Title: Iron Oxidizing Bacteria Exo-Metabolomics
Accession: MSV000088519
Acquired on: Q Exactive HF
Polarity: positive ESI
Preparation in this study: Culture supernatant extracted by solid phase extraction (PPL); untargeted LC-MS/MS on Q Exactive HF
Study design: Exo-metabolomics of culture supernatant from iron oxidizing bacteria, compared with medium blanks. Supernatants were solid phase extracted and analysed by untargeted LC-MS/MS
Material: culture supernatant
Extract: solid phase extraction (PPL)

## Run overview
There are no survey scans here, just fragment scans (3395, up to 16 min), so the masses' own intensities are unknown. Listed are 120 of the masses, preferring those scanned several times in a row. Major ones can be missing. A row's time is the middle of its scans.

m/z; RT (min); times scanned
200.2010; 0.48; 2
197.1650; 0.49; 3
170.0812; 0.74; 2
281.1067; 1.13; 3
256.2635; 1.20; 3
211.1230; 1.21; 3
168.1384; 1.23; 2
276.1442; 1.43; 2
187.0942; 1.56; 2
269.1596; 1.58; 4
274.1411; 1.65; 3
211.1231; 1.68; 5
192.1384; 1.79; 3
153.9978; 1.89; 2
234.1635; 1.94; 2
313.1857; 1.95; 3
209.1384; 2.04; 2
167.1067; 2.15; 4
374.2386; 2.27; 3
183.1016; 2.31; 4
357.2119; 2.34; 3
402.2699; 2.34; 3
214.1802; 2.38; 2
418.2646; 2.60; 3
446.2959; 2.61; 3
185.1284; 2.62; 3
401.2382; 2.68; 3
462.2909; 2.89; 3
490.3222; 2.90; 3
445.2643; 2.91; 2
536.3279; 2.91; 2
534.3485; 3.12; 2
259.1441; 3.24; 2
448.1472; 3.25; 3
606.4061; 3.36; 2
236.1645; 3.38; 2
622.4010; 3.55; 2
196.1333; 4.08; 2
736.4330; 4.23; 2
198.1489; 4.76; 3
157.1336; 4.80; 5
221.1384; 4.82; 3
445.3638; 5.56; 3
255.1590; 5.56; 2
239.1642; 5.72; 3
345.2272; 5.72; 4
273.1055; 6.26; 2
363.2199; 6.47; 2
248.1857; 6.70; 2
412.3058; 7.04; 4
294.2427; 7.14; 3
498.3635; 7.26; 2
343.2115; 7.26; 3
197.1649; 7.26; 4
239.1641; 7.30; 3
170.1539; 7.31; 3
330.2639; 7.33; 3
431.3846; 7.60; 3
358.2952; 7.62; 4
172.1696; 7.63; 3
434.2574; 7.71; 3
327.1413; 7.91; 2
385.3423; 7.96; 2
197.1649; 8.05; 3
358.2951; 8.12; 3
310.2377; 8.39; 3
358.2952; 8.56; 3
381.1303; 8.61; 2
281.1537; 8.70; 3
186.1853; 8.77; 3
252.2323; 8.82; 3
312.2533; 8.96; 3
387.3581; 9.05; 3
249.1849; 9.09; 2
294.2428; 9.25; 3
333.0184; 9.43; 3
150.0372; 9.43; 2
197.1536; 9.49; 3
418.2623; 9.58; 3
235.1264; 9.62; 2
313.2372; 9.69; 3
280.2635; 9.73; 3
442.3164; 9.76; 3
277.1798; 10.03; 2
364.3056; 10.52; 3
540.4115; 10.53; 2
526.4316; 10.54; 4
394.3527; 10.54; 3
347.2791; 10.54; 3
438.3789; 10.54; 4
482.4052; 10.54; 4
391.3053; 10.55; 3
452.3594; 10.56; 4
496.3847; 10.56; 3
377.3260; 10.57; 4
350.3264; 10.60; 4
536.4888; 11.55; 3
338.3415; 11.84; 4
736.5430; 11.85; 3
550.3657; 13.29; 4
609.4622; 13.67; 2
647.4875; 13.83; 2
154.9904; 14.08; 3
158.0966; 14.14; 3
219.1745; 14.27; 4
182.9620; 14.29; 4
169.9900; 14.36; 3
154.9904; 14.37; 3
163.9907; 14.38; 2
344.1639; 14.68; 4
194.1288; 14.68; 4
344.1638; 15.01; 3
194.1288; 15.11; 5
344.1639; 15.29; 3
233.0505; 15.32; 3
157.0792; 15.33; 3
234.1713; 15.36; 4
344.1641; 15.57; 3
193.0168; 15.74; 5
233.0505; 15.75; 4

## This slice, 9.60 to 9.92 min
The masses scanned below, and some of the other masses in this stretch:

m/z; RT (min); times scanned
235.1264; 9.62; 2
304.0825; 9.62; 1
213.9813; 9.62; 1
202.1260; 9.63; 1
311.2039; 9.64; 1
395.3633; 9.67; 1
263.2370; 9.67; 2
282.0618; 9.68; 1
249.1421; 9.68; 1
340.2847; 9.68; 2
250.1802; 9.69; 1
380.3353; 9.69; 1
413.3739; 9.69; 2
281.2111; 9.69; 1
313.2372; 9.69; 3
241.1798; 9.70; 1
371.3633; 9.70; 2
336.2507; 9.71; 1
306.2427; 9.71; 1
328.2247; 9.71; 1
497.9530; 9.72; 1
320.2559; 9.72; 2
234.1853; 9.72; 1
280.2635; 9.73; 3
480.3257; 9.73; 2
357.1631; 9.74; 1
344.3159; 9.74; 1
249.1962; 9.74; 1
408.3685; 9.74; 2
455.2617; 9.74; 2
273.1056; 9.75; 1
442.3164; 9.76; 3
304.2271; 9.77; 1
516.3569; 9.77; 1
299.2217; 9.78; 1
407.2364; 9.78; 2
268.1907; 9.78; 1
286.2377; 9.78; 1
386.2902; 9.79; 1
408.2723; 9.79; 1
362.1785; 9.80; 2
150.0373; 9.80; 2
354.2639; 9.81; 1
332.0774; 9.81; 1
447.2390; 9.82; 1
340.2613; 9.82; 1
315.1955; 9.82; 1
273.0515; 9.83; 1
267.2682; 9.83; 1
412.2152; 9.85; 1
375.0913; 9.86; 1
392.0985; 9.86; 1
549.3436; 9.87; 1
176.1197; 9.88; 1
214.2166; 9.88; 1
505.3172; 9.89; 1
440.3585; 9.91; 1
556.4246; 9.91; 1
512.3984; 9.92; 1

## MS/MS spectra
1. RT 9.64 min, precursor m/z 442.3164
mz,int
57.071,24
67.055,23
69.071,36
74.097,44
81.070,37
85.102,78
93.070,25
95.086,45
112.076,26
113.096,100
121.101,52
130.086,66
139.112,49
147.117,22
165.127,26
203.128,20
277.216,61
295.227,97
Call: Best ion formula, uncertain: C24H44NO6+.
Assigned peaks: 295.227 = C18H31O3+ (C6H13NO3 lost); 277.216 = C18H29O2+ (C6H15NO4 lost); 203.128 = C10H19O4+; 165.127 = C11H17O+; 147.117 = C11H15+; 139.112 = C9H15O+; 130.086 = C6H12NO2+; 121.101 = C9H13+; 113.096 = C7H13O+; 112.076 = C6H10NO+; 95.086 = C7H11+; 93.070 = C7H9+; 85.102 = C6H13+; 81.070 = C6H9+; 74.097 = C4H12N+; 69.071 = C5H9+; 67.055 = C5H7+; 57.071 = C4H9+

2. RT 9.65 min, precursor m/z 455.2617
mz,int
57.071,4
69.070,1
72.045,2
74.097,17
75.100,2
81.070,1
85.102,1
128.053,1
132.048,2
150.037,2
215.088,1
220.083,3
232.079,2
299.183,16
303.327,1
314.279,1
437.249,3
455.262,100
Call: Fragments with one fitting formula: 85.102 C6H13+, 81.070 C6H9+, 74.097 C4H12N+, 72.045 C3H6NO+, 69.070 C5H9+. Formula: undetermined. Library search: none.

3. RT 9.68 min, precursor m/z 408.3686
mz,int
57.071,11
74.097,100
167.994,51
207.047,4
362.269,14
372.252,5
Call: Best ion formula, uncertain: C22H50NO5+. The call may need more than this one scan.
Assigned peaks: 57.071 = C4H9+

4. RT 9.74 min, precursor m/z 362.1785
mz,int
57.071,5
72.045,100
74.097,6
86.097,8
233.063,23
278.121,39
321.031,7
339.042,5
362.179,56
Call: Ranked ion formulas (unconfirmed): C20H28NO3S+ 0.57. If right, neutral C20H27NO3S, [M+H]+. Assuming C20H28NO3S+: assigned ions: 278.121 C15H20NO2S+, 233.063 C13H13O2S+, 86.097 C5H12N+, 74.097 C4H12N+, 72.045 C3H6NO+, 57.071 C4H9+. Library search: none.

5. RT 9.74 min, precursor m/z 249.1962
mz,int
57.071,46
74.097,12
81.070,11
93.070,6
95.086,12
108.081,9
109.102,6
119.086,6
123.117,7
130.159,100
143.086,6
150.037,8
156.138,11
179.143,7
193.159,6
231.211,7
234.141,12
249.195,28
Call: Likely formula C15H24N2O ([M+H]+, ion C15H25N2O+). Class: Benzene and substituted derivatives.
Assigned peaks: 249.195 = precursor; 193.159 = C13H21O+ (C2H4N2 lost); 179.143 = C12H19O+ (C3H6N2 lost); 156.138 = C9H18NO+ (C6H7N lost); 130.159 = C8H20N+ (C7H5NO lost); 123.117 = C9H15+ (C6H10N2O lost); 119.086 = C9H11+ (C6H14N2O lost); 109.102 = C8H13+ (C7H12N2O lost); 108.081 = C7H10N+ (C8H15NO lost); 95.086 = C7H11+ (C8H14N2O lost); 93.070 = C7H9+ (C8H16N2O lost); 81.070 = C6H9+ (C9H16N2O lost); 74.097 = C4H12N+ (C11H13NO lost); 57.071 = C4H9+ (C11H16N2O lost)
Chance of each structure for C15H24N2O [M+H]+: 1,1-dibutyl-3-phenylurea, CCCCN(CCCC)C(=O)Nc1ccccc1, p=0.50; CC(C)CN(CC(C)C)C(=O)Nc1ccccc1, p=0.20; other, p=0.30

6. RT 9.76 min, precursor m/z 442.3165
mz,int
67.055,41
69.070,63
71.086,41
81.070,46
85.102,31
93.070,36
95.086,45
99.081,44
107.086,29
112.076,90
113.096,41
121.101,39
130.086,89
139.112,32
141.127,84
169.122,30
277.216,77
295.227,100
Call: Best ion formula, uncertain: C24H44NO6+.
Assigned peaks: 295.227 = C18H31O3+ (C6H13NO3 lost); 277.216 = C18H29O2+ (C6H15NO4 lost); 169.122 = C10H17O2+; 141.127 = C9H17O+; 139.112 = C9H15O+; 130.086 = C6H12NO2+; 121.101 = C9H13+; 113.096 = C7H13O+; 112.076 = C6H10NO+; 107.086 = C8H11+; 99.081 = C6H11O+; 95.086 = C7H11+; 93.070 = C7H9+; 85.102 = C6H13+; 81.070 = C6H9+; 71.086 = C5H11+; 69.070 = C5H9+; 67.055 = C5H7+

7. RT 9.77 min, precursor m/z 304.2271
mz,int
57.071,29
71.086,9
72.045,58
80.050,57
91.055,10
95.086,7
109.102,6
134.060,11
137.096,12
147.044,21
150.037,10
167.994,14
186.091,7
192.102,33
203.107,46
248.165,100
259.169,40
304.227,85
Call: Ion formula C19H30NO2+; adduct and structure open.
Assigned peaks: 304.227 = precursor; 259.169 = C17H23O2+ (C2H7N lost); 248.165 = C15H22NO2+ (C4H8 lost); 203.107 = C13H15O2+ (C6H15N lost); 192.102 = C11H14NO2+ (C8H16 lost); 147.044 = C9H7O2+ (C10H23N lost); 137.096 = C9H13O+ (C10H17NO lost); 134.060 = C8H8NO+ (C11H22O lost); 109.102 = C8H13+ (C11H17NO2 lost); 95.086 = C7H11+; 91.055 = C7H7+; 80.050 = C5H6N+; 72.045 = C3H6NO+; 71.086 = C5H11+; 57.071 = C4H9+

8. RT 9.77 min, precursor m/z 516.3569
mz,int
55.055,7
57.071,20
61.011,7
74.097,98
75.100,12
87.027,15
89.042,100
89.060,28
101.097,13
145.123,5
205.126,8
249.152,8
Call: Best ion formula, uncertain: C24H54NO8S+.
Assigned peaks: 205.126 = C10H21O2S+; 145.123 = C8H17O2+; 101.097 = C6H13O+; 89.060 = C4H9O2+; 89.042 = C4H9S+; 87.027 = C4H7S+; 61.011 = C2H5S+; 57.071 = C4H9+; 55.055 = C4H7+

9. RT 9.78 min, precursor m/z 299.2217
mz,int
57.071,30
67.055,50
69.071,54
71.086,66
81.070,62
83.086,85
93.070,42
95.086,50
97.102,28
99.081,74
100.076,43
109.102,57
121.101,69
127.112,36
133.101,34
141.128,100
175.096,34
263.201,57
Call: Likely formula C17H30O4 ([M+H]+, ion C17H31O4+).
Assigned peaks: 263.201 = C17H27O2+ (2 H2O lost); 175.096 = C8H15O4+ (C9H16 lost); 141.128 = C9H17O+ (C8H14O3 lost); 133.101 = C10H13+; 127.112 = C8H15O+ (C9H16O3 lost); 121.101 = C9H13+ (C8H18O4 lost); 109.102 = C8H13+ (C9H18O4 lost); 99.081 = C6H11O+; 97.102 = C7H13+; 95.086 = C7H11+; 93.070 = C7H9+; 83.086 = C6H11+; 81.070 = C6H9+; 71.086 = C5H11+; 69.071 = C5H9+; 67.055 = C5H7+; 57.071 = C4H9+

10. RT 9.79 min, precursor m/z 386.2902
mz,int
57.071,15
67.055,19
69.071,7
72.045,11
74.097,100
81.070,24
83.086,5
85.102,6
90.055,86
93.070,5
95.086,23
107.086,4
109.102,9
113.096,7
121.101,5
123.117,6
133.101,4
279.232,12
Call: Likely formula C21H39NO5 ([M+H]+, ion C21H40NO5+). Class: Carboxylic acids and derivatives.
Assigned peaks: 279.232 = C18H31O2+ (C3H9NO3 lost); 133.101 = C10H13+; 123.117 = C9H15+; 121.101 = C9H13+; 113.096 = C7H13O+; 109.102 = C8H13+; 107.086 = C8H11+; 95.086 = C7H11+; 93.070 = C7H9+; 90.055 = C3H8NO2+; 85.102 = C6H13+; 83.086 = C6H11+; 81.070 = C6H9+; 74.097 = C4H12N+; 72.045 = C3H6NO+; 69.071 = C5H9+; 67.055 = C5H7+; 57.071 = C4H9+

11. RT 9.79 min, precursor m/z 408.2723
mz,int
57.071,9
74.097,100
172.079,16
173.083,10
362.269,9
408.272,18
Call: Elutes with scan 10, and together they fit one molecule, C21H39NO5, as [M+H]+ there and [M+Na]+ here. The ion is then C21H39NNaO5+.
Assigned peaks: 408.272 = precursor; 74.097 = C4H12N+; 57.071 = C4H9+

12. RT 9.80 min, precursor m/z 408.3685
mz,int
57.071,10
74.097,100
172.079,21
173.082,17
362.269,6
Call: Best ion formula, uncertain: C22H50NO5+. The call may need more than this one scan.
Assigned peaks: 57.071 = C4H9+

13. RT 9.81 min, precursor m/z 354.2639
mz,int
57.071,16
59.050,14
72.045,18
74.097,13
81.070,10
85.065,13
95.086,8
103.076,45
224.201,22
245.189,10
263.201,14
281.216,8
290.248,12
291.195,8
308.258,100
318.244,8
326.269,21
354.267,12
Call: Ion formula C20H36NO4+; adduct and structure open.
Assigned peaks: 354.267 = precursor; 318.244 = C20H32NO2+ (2 H2O lost); 308.258 = C19H34NO2+ (CH2O2 lost); 290.248 = C19H32NO+ (CH2O2 + H2O lost); 263.201 = C17H27O2+ (C3H9NO2 lost); 224.201 = C14H26NO+ (C6H10O3 lost); 103.076 = C5H11O2+; 95.086 = C7H11+; 85.065 = C5H9O+; 81.070 = C6H9+; 74.097 = C4H12N+; 72.045 = C3H6NO+; 59.050 = C3H7O+; 57.071 = C4H9+

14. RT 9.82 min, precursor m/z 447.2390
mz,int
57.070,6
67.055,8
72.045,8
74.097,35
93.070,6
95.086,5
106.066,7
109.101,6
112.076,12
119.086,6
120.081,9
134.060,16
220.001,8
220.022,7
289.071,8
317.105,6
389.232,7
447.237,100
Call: Fragments with one fitting formula: 134.060 C8H8NO+, 120.081 C8H10N+, 119.086 C9H11+, 112.076 C6H10NO+, 106.066 C7H8N+, 95.086 C7H11+, 93.070 C7H9+, 74.097 C4H12N+, 72.045 C3H6NO+, 57.070 C4H9+. Commonly read as 120.081 (phenylalanine immonium), though other structures fit. Formula: undetermined. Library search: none.

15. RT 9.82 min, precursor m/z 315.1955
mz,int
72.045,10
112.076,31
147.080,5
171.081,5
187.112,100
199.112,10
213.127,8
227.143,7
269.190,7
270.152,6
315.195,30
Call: Tentatively CC(C)c1ccc2c(c1)C(=O)CC1C(C)(C(=O)O)CCCC21C (C20H26O3, [M+H]+). Class: Prenol lipids.
Assigned peaks: 315.195 = precursor; 269.190 = C19H25O+ (CH2O2 lost); 227.143 = C16H19O+ (C4H8O2 lost); 213.127 = C15H17O+ (C5H10O2 lost); 199.112 = C14H15O+ (C6H12O2 lost); 187.112 = C13H15O+ (C7H12O2 lost); 171.081 = C12H11O+ (C8H16O2 lost); 147.080 = C10H11O+ (C10H16O2 lost)
Chance of each structure for C20H26O3 [M+H]+: CC(C)c1ccc2c(c1)C(=O)CC1C(C)(C(=O)O)CCCC21C, p=0.66; CC(C)c1ccc2c(c1)C(=O)CC1C(C)(C)CCCC21C(=O)O, p=0.06; CC(C)c1ccc2c(c1)C(=O)CC1C(C)(OC=O)CCCC21C, p=0.05; CC(C)c1ccc2c(c1)CC(=O)C1C(C)(C(=O)O)CCCC21C, p=0.04; CC(C)c1ccc2c(c1)C(=O)CC1(C)C(C(=O)O)CCCC21C, p=0.04; other, p=0.15

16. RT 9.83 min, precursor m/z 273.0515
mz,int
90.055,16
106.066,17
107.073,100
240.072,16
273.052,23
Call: Likely formula C14H12N2S2 ([M+H]+, ion C14H13N2S2+).
Assigned peaks: 273.052 = precursor; 240.072 = C14H12N2S+•; 107.073 = C7H9N+•; 106.066 = C7H8N+ (C7H5NS2 lost)

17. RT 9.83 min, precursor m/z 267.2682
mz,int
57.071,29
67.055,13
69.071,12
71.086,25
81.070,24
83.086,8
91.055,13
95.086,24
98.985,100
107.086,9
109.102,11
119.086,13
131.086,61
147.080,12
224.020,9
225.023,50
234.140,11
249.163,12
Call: Best ion formula, uncertain: C18H35O+.

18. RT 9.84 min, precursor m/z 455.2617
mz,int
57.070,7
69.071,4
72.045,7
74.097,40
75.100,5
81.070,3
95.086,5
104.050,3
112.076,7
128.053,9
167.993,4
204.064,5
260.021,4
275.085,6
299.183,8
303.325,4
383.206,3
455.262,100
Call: Best ion formula, uncertain: C22H40NaO8+. This ion alone may not settle the call.

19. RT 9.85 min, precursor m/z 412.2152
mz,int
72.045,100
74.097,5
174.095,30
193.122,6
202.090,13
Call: Formula only (level 4): C21H33NO5S, [M+H]+.
Assigned peaks: 202.090 = C9H16NO2S+; 193.122 = C12H17O2+; 174.095 = C8H16NOS+; 74.097 = C4H12N+; 72.045 = C3H6NO+

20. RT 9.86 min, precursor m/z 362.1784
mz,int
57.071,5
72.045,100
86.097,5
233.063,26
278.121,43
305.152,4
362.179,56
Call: Ranked ion formulas (unconfirmed): C20H28NO3S+ 0.57; C14H29NNaO8+ 0.42. If right, neutral C20H27NO3S, [M+H]+. Assuming C20H28NO3S+: fragments: 278.121 C15H20NO2S+, 233.063 C13H13O2S+, 86.097 C5H12N+, 72.045 C3H6NO+, 57.071 C4H9+. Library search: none.

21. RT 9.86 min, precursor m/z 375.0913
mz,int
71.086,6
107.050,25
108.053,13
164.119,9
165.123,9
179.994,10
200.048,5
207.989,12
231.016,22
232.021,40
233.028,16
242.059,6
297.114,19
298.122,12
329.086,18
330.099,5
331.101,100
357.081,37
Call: Precursor loses H2O to 357.081, CO2 to 331.101, CH2O2 to 329.086. Fragments with one fitting formula: 164.119 C9H14N3+, 107.050 C7H7O+. Formula: undetermined. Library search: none.

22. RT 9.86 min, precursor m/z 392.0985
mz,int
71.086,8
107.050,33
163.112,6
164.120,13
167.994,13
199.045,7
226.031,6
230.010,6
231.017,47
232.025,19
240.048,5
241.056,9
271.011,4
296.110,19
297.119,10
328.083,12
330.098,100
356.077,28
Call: Precursor loses CH2O2 + H2O to 328.083. Fragments with one fitting formula: 163.112 C11H15O+, 107.050 C7H7O+, 71.086 C5H11+. Ranked ion formulas (unconfirmed): C18H18NO9+ 0.33; C13H23NNaO9S+ 0.16. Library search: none.

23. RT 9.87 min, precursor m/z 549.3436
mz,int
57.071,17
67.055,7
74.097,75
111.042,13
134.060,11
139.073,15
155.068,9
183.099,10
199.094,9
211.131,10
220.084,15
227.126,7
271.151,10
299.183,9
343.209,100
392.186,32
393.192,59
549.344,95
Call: Fragments with one fitting formula: 134.060 C8H8NO+, 74.097 C4H12N+, 67.055 C5H7+. Formula: undetermined. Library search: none.

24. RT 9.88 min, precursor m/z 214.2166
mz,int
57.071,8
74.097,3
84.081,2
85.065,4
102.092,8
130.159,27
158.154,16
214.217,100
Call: Likely formula C13H27NO ([M+H]+, ion C13H28NO+).
Assigned peaks: 214.217 = precursor; 158.154 = C9H20NO+ (C4H8 lost); 130.159 = C8H20N+ (C5H8O lost); 102.092 = C5H12NO+ (C8H16 lost); 85.065 = C5H9O+ (C8H19N lost); 84.081 = C5H10N+ (C8H18O lost); 74.097 = C4H12N+ (C9H16O lost); 57.071 = C4H9+ (C9H19NO lost)
Chance of each structure for C13H27NO [M+H]+: N,N-dibutylpentanamide, CCCCC(=O)N(CCCC)CCCC, p=0.17; other, p=0.83

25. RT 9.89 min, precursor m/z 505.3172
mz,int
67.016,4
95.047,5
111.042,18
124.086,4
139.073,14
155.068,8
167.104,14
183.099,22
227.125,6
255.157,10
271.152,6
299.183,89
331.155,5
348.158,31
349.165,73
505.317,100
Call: Best ion formula, uncertain: C24H50NaO7S+.
Assigned peaks: 505.317 = precursor; 299.183 = C14H28NaO5+; 255.157 = C12H24NaO4+; 227.125 = C10H20NaO4+; 183.099 = C8H16NaO3+; 167.104 = C8H16NaO2+; 155.068 = C6H12NaO3+; 139.073 = C6H12NaO2+; 111.042 = C4H8NaO2+; 95.047 = C4H8NaO+; 67.016 = C2H4NaO+

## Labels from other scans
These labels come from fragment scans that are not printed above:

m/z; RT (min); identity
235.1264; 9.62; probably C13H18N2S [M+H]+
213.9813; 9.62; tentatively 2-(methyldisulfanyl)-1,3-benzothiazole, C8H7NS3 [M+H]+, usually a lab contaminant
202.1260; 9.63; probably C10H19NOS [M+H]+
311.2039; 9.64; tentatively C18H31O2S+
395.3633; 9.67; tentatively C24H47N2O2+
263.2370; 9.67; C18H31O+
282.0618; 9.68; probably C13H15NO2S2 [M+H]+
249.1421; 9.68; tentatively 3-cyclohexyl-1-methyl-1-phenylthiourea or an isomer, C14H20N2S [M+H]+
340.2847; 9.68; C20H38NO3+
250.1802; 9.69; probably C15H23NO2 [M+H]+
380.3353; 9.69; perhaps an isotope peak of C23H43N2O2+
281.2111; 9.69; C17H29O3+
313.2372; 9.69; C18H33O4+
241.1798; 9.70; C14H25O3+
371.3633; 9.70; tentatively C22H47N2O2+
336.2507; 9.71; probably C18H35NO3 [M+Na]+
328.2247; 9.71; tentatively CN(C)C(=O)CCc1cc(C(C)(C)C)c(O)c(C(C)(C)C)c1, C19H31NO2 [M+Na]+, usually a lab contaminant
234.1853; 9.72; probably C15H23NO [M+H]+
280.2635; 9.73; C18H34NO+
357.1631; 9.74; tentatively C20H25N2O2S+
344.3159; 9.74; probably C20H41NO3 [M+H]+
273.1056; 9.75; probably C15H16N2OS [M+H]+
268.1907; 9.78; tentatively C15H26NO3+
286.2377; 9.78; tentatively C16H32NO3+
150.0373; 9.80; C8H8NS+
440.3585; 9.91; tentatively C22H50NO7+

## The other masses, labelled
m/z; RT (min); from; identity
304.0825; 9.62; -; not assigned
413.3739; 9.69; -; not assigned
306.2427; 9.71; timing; probably [M+H]+ of the molecule that gives 328.2247 (tentatively CN(C)C(=O)CCc1cc(C(C)(C)C)c(O)c(C(C)(C)C)c1), usually a lab contaminant
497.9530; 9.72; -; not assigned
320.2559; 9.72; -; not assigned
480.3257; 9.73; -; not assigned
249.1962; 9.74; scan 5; probably C15H24N2O [M+H]+
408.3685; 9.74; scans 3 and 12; tentatively C22H50NO5+
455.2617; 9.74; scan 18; tentatively C22H40NaO8+
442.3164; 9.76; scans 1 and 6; tentatively C24H44NO6+
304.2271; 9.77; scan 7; C19H30NO2+
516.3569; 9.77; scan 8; tentatively C24H54NO8S+
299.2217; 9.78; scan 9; probably C17H30O4 [M+H]+
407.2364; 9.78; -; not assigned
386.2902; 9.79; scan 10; probably C21H39NO5 [M+H]+
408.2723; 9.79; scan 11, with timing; probably [M+Na]+ of the molecule that gives 386.2902 (C21H39NO5)
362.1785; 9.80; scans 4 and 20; not assigned
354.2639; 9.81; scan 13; C20H36NO4+
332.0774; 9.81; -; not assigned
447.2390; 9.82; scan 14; not assigned
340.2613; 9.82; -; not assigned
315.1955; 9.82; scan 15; tentatively CC(C)c1ccc2c(c1)C(=O)CC1C(C)(C(=O)O)CCCC21C, C20H26O3 [M+H]+
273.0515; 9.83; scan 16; probably C14H12N2S2 [M+H]+
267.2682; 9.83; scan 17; tentatively C18H35O+
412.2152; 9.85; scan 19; probably C21H33NO5S [M+H]+
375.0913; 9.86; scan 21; not assigned
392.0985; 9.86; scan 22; not assigned
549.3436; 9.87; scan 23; not assigned
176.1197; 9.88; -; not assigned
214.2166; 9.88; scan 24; probably C13H27NO [M+H]+
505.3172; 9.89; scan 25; tentatively C24H50NaO7S+
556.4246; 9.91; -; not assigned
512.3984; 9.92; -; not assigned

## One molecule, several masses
- At 9.71 min, 2 masses probably come from one molecule, tentatively CN(C)C(=O)CCc1cc(C(C)(C)C)c(O)c(C(C)(C)C)c1 (C19H31NO2), usually a lab contaminant: 328.2247 [M+Na]+ and 306.2427 [M+H]+.
- At 9.79 min, 2 masses probably come from one molecule, C21H39NO5: 386.2902 [M+H]+ and 408.2723 [M+Na]+.